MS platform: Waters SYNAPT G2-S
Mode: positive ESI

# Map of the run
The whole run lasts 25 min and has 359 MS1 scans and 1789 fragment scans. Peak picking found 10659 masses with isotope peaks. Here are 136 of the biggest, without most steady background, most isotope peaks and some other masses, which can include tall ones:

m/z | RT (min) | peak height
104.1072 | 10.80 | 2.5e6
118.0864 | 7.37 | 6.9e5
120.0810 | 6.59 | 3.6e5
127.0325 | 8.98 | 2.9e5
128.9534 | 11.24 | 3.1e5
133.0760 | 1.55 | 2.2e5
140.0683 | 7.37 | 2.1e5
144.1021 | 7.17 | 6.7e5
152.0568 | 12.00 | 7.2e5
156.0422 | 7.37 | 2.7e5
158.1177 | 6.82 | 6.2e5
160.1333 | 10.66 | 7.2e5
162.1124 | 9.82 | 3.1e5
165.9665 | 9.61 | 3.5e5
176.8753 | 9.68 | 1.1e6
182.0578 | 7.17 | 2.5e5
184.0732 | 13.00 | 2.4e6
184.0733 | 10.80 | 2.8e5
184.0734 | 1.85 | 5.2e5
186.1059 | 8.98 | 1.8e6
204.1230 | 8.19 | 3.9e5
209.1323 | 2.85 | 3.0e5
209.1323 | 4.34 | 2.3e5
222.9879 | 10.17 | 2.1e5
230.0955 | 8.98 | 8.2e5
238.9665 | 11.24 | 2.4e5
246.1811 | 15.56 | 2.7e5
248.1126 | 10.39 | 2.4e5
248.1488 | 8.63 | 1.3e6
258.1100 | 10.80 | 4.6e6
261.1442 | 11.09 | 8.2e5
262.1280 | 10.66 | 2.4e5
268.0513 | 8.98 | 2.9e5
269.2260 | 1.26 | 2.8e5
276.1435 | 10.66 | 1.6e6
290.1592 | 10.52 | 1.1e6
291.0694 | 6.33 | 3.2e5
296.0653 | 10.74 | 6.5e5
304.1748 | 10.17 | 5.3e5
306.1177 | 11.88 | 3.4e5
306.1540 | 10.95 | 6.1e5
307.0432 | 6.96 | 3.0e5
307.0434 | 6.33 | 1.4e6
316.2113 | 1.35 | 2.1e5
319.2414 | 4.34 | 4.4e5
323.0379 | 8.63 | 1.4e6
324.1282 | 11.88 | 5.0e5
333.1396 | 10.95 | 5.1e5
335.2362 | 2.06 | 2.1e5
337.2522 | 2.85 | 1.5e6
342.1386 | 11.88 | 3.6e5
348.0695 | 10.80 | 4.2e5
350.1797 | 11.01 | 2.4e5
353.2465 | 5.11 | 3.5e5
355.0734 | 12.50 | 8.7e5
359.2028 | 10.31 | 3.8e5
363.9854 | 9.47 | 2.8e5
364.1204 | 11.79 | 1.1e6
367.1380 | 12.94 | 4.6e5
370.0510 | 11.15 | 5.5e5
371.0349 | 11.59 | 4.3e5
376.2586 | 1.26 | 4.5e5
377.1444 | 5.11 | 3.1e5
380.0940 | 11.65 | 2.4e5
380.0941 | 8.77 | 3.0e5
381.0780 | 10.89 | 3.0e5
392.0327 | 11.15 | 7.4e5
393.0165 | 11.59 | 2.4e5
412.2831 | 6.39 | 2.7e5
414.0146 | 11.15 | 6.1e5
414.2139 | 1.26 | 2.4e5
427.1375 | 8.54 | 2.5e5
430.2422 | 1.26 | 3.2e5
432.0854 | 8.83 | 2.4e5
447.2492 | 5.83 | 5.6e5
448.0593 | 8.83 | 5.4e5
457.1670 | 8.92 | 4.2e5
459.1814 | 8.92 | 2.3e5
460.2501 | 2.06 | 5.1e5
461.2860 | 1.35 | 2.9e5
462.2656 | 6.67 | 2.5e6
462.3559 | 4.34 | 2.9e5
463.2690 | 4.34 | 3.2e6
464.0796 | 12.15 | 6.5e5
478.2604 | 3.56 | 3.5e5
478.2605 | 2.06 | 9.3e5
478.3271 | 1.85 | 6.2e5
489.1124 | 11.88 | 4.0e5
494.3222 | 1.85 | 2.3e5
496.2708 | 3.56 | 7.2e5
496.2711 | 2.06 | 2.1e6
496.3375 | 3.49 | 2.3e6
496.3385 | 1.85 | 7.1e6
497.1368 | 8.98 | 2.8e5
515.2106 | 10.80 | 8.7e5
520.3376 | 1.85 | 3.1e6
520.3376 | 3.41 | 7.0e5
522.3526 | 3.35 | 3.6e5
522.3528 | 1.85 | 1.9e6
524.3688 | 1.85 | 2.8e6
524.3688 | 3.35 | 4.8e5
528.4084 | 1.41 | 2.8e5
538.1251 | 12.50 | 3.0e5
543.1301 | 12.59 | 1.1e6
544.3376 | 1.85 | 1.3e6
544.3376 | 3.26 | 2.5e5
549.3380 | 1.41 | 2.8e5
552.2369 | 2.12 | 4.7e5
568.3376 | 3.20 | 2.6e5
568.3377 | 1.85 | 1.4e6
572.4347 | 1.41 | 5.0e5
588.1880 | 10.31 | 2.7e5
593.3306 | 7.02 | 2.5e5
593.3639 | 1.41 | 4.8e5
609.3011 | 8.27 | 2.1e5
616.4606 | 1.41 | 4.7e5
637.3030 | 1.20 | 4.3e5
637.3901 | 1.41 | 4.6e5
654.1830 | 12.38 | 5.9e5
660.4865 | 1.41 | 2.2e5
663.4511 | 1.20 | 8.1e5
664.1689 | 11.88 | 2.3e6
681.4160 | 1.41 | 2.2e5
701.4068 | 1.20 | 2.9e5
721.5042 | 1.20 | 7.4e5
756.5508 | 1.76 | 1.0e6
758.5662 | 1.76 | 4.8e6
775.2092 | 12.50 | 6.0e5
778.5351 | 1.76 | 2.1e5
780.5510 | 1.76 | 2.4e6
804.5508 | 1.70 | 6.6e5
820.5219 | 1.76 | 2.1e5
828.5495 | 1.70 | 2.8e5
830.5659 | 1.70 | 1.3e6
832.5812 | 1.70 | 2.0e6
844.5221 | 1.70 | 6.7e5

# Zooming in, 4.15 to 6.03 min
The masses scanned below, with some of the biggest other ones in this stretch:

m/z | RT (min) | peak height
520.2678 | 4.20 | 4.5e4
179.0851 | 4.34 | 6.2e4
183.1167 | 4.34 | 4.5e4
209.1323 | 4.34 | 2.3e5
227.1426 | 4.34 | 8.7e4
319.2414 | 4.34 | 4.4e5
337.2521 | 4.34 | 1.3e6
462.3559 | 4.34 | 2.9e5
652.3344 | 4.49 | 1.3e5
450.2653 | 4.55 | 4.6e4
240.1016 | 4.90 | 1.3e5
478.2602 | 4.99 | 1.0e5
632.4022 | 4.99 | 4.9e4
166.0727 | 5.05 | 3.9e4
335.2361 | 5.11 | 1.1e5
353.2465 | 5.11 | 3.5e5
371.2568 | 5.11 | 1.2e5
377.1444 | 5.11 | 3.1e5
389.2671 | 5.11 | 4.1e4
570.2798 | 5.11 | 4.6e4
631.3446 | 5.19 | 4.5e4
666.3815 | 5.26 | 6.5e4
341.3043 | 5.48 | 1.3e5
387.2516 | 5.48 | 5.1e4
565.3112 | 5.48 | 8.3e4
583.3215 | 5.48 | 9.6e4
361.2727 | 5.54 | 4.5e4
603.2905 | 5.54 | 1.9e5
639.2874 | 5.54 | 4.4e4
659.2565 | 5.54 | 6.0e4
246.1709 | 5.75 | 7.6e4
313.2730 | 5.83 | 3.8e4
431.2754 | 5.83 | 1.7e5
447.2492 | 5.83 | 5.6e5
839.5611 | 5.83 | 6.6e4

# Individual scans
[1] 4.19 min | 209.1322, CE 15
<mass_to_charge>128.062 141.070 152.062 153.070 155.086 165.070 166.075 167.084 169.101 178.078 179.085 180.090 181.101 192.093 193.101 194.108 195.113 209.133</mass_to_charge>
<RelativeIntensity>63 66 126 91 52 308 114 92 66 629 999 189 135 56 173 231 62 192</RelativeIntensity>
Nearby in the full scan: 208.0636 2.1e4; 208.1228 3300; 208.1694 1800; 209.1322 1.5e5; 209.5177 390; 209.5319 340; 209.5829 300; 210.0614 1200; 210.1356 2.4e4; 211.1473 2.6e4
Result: Best ion formula, uncertain: C16H17+. This ion alone may not settle the call.
Annotated peaks:
- m/z 209.133 precursor
- m/z 194.108 C15H14+•
- m/z 193.101 C15H13+
- m/z 181.101 C14H13+
- m/z 179.085 C14H11+
- m/z 169.101 C13H13+
- m/z 165.070 C13H9+
- m/z 155.086 C12H11+
- m/z 153.070 C12H9+
- m/z 152.062 C12H8+•
- m/z 141.070 C11H9+

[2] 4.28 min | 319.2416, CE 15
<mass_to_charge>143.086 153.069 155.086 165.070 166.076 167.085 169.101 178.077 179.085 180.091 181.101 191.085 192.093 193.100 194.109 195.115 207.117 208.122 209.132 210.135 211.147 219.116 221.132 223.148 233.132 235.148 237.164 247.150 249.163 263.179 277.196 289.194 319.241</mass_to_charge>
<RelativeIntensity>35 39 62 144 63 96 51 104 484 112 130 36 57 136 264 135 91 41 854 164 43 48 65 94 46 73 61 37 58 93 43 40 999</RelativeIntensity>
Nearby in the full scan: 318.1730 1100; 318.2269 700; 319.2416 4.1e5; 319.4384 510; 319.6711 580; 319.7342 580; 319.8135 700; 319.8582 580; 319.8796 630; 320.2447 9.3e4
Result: Best ion formula, uncertain: C24H31+. This ion alone may not settle the call.
Annotated peaks:
- m/z 319.241 precursor
- m/z 289.194 C22H25+
- m/z 277.196 C21H25+
- m/z 263.179 C20H23+
- m/z 249.163 C19H21+
- m/z 247.150 C19H19+
- m/z 237.164 C18H21+
- m/z 235.148 C18H19+
- m/z 233.132 C18H17+
- m/z 223.148 C17H19+
- m/z 221.132 C17H17+
- m/z 219.116 C17H15+
- m/z 209.132 C16H17+
- m/z 207.117 C16H15+
- m/z 194.109 C15H14+•
- m/z 193.100 C15H13+
- m/z 191.085 C15H11+
- m/z 181.101 C14H13+
- m/z 179.085 C14H11+
- m/z 178.077 C14H10+•
- m/z 169.101 C13H13+
- m/z 167.085 C13H11+
- m/z 165.070 C13H9+
- m/z 155.086 C12H11+
- m/z 153.069 C12H9+
- m/z 143.086 C11H11+

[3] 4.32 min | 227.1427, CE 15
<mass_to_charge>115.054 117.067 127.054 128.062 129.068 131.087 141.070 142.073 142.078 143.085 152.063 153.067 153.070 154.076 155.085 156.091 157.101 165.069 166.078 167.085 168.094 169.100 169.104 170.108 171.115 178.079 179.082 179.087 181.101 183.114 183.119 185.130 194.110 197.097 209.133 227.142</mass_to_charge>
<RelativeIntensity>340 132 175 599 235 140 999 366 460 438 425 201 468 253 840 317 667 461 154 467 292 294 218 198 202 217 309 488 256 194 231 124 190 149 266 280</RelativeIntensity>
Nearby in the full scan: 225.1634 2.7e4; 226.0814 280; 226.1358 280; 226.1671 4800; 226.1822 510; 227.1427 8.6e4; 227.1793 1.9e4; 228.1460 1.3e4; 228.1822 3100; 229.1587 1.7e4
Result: Best ion formula, uncertain: C16H19O+.
Annotated peaks:
- m/z 227.142 precursor
- m/z 209.133 C16H17+
- m/z 194.110 C15H14+•
- m/z 181.101 C14H13+
- m/z 170.108 C13H14+•
- m/z 168.094 C13H12+•
- m/z 167.085 C13H11+
- m/z 166.078 C13H10+•
- m/z 157.101 C12H13+
- m/z 155.085 C12H11+
- m/z 153.070 C12H9+
- m/z 152.063 C12H8+•
- m/z 143.085 C11H11+
- m/z 142.078 C11H10+•
- m/z 141.070 C11H9+
- m/z 128.062 C10H8+•
- m/z 127.054 C10H7+
- m/z 115.054 C9H7+

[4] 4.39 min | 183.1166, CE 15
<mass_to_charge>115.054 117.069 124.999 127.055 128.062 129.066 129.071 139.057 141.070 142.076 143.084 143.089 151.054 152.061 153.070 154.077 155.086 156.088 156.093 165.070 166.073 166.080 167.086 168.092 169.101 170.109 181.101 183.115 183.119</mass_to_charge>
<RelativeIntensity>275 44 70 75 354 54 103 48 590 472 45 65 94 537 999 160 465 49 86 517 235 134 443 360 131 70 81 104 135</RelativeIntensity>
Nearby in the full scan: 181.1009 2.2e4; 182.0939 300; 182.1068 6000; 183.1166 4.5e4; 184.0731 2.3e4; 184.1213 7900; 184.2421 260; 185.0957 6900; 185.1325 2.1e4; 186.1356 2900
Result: Best ion formula, uncertain: C14H15+. Possibly formed in the source.
Annotated peaks:
- m/z 183.119 precursor
- m/z 183.115 precursor
- m/z 169.101 C13H13+
- m/z 167.086 C13H11+
- m/z 155.086 C12H11+
- m/z 153.070 C12H9+
- m/z 141.070 C11H9+
- m/z 128.062 C10H8+•
- m/z 115.054 C9H7+

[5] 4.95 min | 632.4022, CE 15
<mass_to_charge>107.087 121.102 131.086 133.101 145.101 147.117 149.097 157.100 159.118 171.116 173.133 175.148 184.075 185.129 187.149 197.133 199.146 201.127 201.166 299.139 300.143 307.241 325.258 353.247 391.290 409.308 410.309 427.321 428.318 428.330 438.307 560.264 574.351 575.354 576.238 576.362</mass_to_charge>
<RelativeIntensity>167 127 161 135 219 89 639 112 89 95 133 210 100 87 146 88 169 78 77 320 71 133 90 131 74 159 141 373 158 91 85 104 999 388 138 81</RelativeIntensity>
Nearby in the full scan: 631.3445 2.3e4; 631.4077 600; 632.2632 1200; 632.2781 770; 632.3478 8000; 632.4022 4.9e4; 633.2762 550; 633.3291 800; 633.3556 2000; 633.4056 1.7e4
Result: By mass alone: 173.133 C13H17+, 171.116 C13H15+, 157.100 C12H13+, 149.097 C10H13O+, 147.117 C11H15+, 145.101 C11H13+, 133.101 C10H13+, 131.086 C10H11+, 121.102 C9H13+.

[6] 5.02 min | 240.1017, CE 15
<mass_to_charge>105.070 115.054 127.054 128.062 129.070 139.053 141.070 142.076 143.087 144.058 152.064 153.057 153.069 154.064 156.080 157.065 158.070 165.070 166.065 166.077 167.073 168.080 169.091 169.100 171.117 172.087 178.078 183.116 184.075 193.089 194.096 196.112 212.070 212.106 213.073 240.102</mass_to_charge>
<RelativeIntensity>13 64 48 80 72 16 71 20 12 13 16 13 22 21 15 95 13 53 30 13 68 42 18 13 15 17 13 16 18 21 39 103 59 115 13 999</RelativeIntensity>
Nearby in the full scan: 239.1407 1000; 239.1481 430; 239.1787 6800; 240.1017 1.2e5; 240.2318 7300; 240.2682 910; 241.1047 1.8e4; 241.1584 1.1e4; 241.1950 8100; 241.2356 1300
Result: Best ion formula, uncertain: C15H14NO2+.
Annotated peaks:
- m/z 240.102 precursor
- m/z 212.070 C13H10NO2+
- m/z 196.112 C14H14N+
- m/z 194.096 C14H12N+
- m/z 193.089 C14H11N+•
- m/z 184.075 C12H10NO+
- m/z 178.078 C14H10+•
- m/z 168.080 C12H10N+
- m/z 167.073 C12H9N+•
- m/z 166.065 C12H8N+
- m/z 165.070 C13H9+
- m/z 157.065 C11H9O+
- m/z 156.080 C11H10N+
- m/z 153.057 C11H7N+•
- m/z 144.058 C10H8O+•
- m/z 141.070 C11H9+
- m/z 139.053 C11H7+
- m/z 129.070 C10H9+
- m/z 128.062 C10H8+•
- m/z 127.054 C10H7+
- m/z 115.054 C9H7+
- m/z 105.070 C8H9+

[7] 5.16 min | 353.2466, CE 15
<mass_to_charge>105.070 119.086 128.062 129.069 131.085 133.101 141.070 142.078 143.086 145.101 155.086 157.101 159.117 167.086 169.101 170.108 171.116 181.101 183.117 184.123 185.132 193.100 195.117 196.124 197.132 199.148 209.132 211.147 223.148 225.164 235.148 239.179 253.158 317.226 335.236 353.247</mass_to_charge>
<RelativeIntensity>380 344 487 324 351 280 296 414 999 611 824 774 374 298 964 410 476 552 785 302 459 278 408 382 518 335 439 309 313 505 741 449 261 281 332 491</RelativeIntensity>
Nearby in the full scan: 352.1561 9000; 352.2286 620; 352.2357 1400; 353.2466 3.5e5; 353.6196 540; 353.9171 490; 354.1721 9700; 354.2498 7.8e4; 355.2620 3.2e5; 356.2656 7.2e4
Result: Ion formula C24H33O2+; adduct and structure open.
Annotated peaks:
- m/z 353.247 precursor
- m/z 335.236 C24H31O+
- m/z 317.226 C24H29+
- m/z 253.158 C18H21O+
- m/z 239.179 C18H23+
- m/z 235.148 C18H19+
- m/z 225.164 C17H21+
- m/z 223.148 C17H19+
- m/z 211.147 C16H19+
- m/z 209.132 C16H17+
- m/z 199.148 C15H19+
- m/z 197.132 C15H17+
- m/z 196.124 C15H16+•
- m/z 195.117 C15H15+
- m/z 193.100 C15H13+
- m/z 185.132 C14H17+
- m/z 183.117 C14H15+
- m/z 181.101 C14H13+
- m/z 171.116 C13H15+
- m/z 169.101 C13H13+
- m/z 167.086 C13H11+
- m/z 159.117 C12H15+
- m/z 157.101 C12H13+
- m/z 155.086 C12H11+
- m/z 145.101 C11H13+
- m/z 143.086 C11H11+
- m/z 142.078 C11H10+•
- m/z 141.070 C11H9+
- m/z 133.101 C10H13+
- m/z 131.085 C10H11+
- m/z 129.069 C10H9+
- m/z 128.062 C10H8+•
- m/z 119.086 C9H11+
- m/z 105.070 C8H9+

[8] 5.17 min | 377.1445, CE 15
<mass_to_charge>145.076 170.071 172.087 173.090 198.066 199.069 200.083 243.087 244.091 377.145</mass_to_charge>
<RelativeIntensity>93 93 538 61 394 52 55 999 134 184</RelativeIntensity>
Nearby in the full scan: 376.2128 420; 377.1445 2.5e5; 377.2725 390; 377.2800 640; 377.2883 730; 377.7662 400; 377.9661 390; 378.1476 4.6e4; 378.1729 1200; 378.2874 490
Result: Tentative: Riboflavin (C17H20N4O6, [M+H]+), c12cc(C)c(C)cc1nc1c(=O)[nH]c(=O)nc-1n2CC(O)C(O)C(O)CO, or a close isomer.
Annotated peaks:
- m/z 377.145 precursor
- m/z 198.066 C11H8N3O+
- m/z 172.087 C10H10N3+

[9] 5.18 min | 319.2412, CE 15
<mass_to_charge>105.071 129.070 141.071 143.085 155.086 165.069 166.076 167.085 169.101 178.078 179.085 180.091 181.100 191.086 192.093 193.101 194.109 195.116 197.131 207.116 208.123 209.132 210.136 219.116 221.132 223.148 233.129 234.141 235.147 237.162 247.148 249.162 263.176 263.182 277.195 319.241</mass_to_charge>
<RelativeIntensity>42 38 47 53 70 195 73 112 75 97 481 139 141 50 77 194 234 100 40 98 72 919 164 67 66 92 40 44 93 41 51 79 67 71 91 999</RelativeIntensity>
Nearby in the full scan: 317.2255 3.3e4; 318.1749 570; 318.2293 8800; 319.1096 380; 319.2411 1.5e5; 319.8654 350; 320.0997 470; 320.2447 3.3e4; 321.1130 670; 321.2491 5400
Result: Best ion formula, uncertain: C24H31+. This ion alone may not settle the call.
Annotated peaks:
- m/z 319.241 precursor
- m/z 277.195 C21H25+
- m/z 249.162 C19H21+
- m/z 247.148 C19H19+
- m/z 235.147 C18H19+
- m/z 223.148 C17H19+
- m/z 221.132 C17H17+
- m/z 219.116 C17H15+
- m/z 209.132 C16H17+
- m/z 207.116 C16H15+
- m/z 195.116 C15H15+
- m/z 194.109 C15H14+•
- m/z 193.101 C15H13+
- m/z 191.086 C15H11+
- m/z 181.100 C14H13+
- m/z 179.085 C14H11+
- m/z 178.078 C14H10+•
- m/z 169.101 C13H13+
- m/z 167.085 C13H11+
- m/z 165.069 C13H9+
- m/z 155.086 C12H11+
- m/z 143.085 C11H11+
- m/z 129.070 C10H9+
- m/z 105.071 C8H9+

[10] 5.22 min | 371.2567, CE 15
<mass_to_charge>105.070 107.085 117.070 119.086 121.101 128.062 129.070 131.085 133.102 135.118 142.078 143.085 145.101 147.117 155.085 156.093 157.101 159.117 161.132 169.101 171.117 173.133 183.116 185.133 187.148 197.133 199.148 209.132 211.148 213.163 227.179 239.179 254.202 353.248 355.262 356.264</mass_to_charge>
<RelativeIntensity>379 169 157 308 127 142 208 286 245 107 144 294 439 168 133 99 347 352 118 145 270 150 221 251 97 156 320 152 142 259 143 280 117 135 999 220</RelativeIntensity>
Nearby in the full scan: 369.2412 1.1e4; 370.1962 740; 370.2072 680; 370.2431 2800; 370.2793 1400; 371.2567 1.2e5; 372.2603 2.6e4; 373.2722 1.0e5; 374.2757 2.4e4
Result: Level 3: related to the [M+H-2H2O]+ ion of Muricholic acid, CC(CCC(=O)O)C1CCC2C3C(O)C(O)C4CC(O)CCC4(C)C3CCC12C, with -H2 (-2.0157 Da). Ion formula C24H35O3+. The formula is firmer than the structure.
Annotated peaks:
- m/z 353.248 C24H33O2+
- m/z 254.202 C19H26+•
- m/z 239.179 C18H23+
- m/z 227.179 C17H23+
- m/z 213.163 C16H21+
- m/z 211.148 C16H19+
- m/z 209.132 C16H17+
- m/z 199.148 C15H19+
- m/z 197.133 C15H17+
- m/z 187.148 C14H19+
- m/z 185.133 C14H17+
- m/z 183.116 C14H15+
- m/z 173.133 C13H17+
- m/z 171.117 C13H15+
- m/z 169.101 C13H13+
- m/z 161.132 C12H17+
- m/z 159.117 C12H15+
- m/z 157.101 C12H13+
- m/z 155.085 C12H11+
- m/z 147.117 C11H15+
- m/z 145.101 C11H13+
- m/z 143.085 C11H11+
- m/z 135.118 C10H15+
- m/z 133.102 C10H13+
- m/z 131.085 C10H11+
- m/z 129.070 C10H9+
- m/z 121.101 C9H13+
- m/z 119.086 C9H11+
- m/z 117.070 C9H9+
- m/z 107.085 C8H11+
- m/z 105.070 C8H9+

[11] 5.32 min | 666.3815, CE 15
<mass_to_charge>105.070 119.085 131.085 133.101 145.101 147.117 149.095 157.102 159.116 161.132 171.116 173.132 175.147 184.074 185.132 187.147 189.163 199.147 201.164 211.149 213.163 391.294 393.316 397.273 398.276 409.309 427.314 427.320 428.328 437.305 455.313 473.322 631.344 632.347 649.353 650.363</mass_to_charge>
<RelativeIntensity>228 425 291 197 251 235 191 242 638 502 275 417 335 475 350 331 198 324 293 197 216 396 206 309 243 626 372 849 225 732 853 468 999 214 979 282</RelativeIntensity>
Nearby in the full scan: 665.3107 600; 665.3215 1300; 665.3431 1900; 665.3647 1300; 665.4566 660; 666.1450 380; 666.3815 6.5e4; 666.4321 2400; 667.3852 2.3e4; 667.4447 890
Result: By mass alone: 173.132 C13H17+, 171.116 C13H15+, 161.132 C12H17+, 159.116 C12H15+, 147.117 C11H15+, 145.101 C11H13+, 133.101 C10H13+, 131.085 C10H11+, 119.085 C9H11+, 105.070 C8H9+.

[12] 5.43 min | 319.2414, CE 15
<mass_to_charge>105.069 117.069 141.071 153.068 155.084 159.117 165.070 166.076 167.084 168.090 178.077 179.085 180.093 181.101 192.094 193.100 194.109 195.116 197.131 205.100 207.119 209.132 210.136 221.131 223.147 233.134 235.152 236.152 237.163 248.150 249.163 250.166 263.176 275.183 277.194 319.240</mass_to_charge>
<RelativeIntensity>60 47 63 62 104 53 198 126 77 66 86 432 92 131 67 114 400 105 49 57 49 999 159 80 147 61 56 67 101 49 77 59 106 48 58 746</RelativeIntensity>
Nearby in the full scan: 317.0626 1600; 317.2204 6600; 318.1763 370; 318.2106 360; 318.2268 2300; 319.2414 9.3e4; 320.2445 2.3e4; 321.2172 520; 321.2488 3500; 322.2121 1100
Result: Formula candidates: C24H31+ 0.86. Under C24H31+: assigned ions: 277.194 C21H25+, 249.163 C19H21+, 237.163 C18H21+, 233.134 C18H17+, 223.147 C17H19+, 221.131 C17H17+, 209.132 C16H17+, 205.100 C16H13+, 195.116 C15H15+, 181.101 C14H13+, 179.085 C14H11+, 165.070 C13H9+, 159.117 C12H15+, 105.069 C8H9+.

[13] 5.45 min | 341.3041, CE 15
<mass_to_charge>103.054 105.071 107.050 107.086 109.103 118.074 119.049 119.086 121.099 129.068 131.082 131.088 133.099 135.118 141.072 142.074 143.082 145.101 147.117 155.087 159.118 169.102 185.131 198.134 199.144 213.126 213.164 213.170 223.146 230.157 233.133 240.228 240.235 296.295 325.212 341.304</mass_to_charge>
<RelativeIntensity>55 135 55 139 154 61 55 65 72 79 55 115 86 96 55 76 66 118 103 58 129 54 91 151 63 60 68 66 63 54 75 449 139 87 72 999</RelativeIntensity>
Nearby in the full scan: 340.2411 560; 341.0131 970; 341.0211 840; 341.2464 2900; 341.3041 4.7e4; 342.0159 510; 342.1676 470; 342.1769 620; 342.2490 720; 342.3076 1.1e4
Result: Best ion formula, uncertain: C21H41O3+. Possibly formed in the source.

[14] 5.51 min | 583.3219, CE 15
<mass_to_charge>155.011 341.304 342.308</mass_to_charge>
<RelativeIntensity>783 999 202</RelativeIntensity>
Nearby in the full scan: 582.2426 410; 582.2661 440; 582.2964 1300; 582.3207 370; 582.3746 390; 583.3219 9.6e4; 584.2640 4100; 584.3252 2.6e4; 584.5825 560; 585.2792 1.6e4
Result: A weak lead: LPI 18:0, C27H53O12P, [M+H-H2O]+.
Annotated peaks:
- m/z 341.304 C21H41O3+
- m/z 155.011 C3H8O5P+

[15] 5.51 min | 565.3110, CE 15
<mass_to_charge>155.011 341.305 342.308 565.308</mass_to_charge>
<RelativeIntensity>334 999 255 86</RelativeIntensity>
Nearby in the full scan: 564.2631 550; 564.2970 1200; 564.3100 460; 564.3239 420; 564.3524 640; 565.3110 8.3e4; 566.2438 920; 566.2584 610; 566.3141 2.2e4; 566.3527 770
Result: Appears at about the same time as scan 14, and together they fit one molecule, C27H53O12P, as [M+H-H2O]+ there and [M+H-2H2O]+ here. A weak lead: LPI 18:0, C27H53O12P, [M+H-2H2O]+.
Annotated peaks:
- m/z 565.308 precursor
- m/z 341.305 C21H41O3+
- m/z 155.011 C3H8O5P+

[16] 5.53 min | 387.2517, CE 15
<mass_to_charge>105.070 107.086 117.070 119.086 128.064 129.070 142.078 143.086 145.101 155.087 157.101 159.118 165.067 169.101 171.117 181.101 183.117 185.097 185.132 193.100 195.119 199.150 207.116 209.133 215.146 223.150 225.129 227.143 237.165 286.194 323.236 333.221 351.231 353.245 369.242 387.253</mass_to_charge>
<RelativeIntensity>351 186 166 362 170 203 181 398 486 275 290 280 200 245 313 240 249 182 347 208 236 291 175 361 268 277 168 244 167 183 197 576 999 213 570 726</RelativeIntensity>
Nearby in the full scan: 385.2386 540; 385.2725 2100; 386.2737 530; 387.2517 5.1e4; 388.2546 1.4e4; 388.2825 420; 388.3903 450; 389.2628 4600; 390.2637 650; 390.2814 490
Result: Ion formula C24H35O4+; adduct and structure open.
Annotated peaks:
- m/z 387.253 precursor
- m/z 369.242 C24H33O3+
- m/z 351.231 C24H31O2+
- m/z 333.221 C24H29O+
- m/z 323.236 C23H31O+
- m/z 286.194 C19H26O2+•
- m/z 237.165 C18H21+
- m/z 227.143 C16H19O+
- m/z 209.133 C16H17+
- m/z 207.116 C16H15+
- m/z 193.100 C15H13+
- m/z 185.132 C14H17+
- m/z 185.097 C13H13O+
- m/z 183.117 C14H15+
- m/z 181.101 C14H13+
- m/z 171.117 C13H15+
- m/z 169.101 C13H13+
- m/z 159.118 C12H15+
- m/z 157.101 C12H13+
- m/z 145.101 C11H13+
- m/z 143.086 C11H11+
- m/z 142.078 C11H10+•
- m/z 129.070 C10H9+
- m/z 119.086 C9H11+
- m/z 117.070 C9H9+
- m/z 107.086 C8H11+
- m/z 105.070 C8H9+
Structure candidates, most likely first:
- CC(CCC(=O)O)C1CCC2C3C(=CC(O)C12C)C1(C)CCC(O)CC1=CC3O as [M+H-H2O]+ (0.06)
- 12alpha-hydroxy-3-oxochola-4,6-dien-24-oate, CC(CCC(=O)O)C1CCC2C3C=CC4=CC(=O)CCC4(C)C3CC(O)C12C as [M+H]+ (0.04)
- something else (0.90)

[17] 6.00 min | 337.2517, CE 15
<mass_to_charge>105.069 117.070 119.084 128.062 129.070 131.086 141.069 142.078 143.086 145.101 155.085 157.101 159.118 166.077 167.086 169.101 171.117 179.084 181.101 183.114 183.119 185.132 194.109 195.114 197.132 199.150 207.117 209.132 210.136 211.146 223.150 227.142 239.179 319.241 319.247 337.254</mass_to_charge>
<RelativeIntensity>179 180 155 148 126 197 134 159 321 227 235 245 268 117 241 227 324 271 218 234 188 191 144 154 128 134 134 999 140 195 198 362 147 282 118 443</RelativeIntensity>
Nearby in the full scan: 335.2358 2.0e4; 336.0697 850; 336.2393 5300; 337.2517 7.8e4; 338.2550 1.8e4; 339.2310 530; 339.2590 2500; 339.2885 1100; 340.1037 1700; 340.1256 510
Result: Best ion formula, uncertain: C24H33O+.
Annotated peaks:
- m/z 337.254 precursor
- m/z 319.241 C24H31+
- m/z 239.179 C18H23+
- m/z 227.142 C16H19O+
- m/z 209.132 C16H17+
- m/z 207.117 C16H15+
- m/z 197.132 C15H17+
- m/z 194.109 C15H14+•
- m/z 185.132 C14H17+
- m/z 181.101 C14H13+
- m/z 171.117 C13H15+
- m/z 169.101 C13H13+
- m/z 167.086 C13H11+
- m/z 157.101 C12H13+
- m/z 155.085 C12H11+
- m/z 145.101 C11H13+
- m/z 143.086 C11H11+
- m/z 142.078 C11H10+•
- m/z 141.069 C11H9+
- m/z 131.086 C10H11+
- m/z 129.070 C10H9+
- m/z 128.062 C10H8+•
- m/z 117.070 C9H9+
- m/z 105.069 C8H9+

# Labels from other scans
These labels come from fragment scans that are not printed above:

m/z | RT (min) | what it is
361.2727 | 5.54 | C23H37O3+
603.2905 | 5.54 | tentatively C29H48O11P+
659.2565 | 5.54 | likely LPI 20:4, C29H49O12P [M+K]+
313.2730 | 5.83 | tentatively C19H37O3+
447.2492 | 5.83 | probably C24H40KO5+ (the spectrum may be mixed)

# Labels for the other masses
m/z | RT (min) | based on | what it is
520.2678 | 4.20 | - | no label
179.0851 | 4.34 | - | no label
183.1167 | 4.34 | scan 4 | tentatively C14H15+
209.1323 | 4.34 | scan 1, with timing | C16H17+, probably an in-source fragment of the molecule that gives 337.2521 (tentatively C24H33O+)
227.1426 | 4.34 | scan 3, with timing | C16H19O+, probably an in-source fragment of the molecule that gives 337.2521 (tentatively C24H33O+)
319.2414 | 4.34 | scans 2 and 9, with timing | C24H31+, probably an in-source fragment of the molecule that gives 337.2521 (tentatively C24H33O+)
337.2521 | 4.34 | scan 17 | tentatively C24H33O+
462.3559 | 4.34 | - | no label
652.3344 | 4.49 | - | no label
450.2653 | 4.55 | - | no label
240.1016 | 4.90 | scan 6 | tentatively C15H14NO2+
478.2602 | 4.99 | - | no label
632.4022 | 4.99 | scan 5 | no label
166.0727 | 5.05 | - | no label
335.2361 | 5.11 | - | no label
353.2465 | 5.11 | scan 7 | C24H33O2+
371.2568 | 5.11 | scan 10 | C24H35O3+
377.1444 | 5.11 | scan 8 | tentatively Riboflavin or an isomer, C17H20N4O6 [M+H]+
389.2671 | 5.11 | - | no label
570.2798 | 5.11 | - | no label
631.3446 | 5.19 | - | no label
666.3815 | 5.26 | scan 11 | no label
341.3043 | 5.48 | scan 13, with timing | C21H41O3+, probably an in-source fragment of the molecule that gives 583.3215 (tentatively LPI 18:0)
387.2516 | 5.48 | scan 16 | C24H35O4+
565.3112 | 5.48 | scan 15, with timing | probably [M+H-2H2O]+ of the molecule that gives 583.3215 (tentatively LPI 18:0)
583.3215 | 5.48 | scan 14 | tentatively LPI 18:0, C27H53O12P [M+H-H2O]+
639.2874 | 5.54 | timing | probably [M+K]+ of the molecule that gives 583.3215 (tentatively LPI 18:0)
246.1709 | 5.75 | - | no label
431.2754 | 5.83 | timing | probably [M+Na]+ of the molecule that gives 447.2492 (C24H40O5)
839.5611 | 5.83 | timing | probably [2M+Na]+ of the molecule that gives 447.2492 (C24H40O5)

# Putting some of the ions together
- At 5.48 min, 4 masses probably come from one molecule, tentatively LPI 18:0 (C27H53O12P): 583.3215 [M+H-H2O]+, 639.2874 [M+K]+, 565.3112 [M+H-2H2O]+ and 341.3043 fragment.
- At 5.83 min, 3 masses probably come from one molecule, C24H40O5: 447.2492 [M+K]+, 431.2754 [M+Na]+ and 839.5611 [2M+Na]+.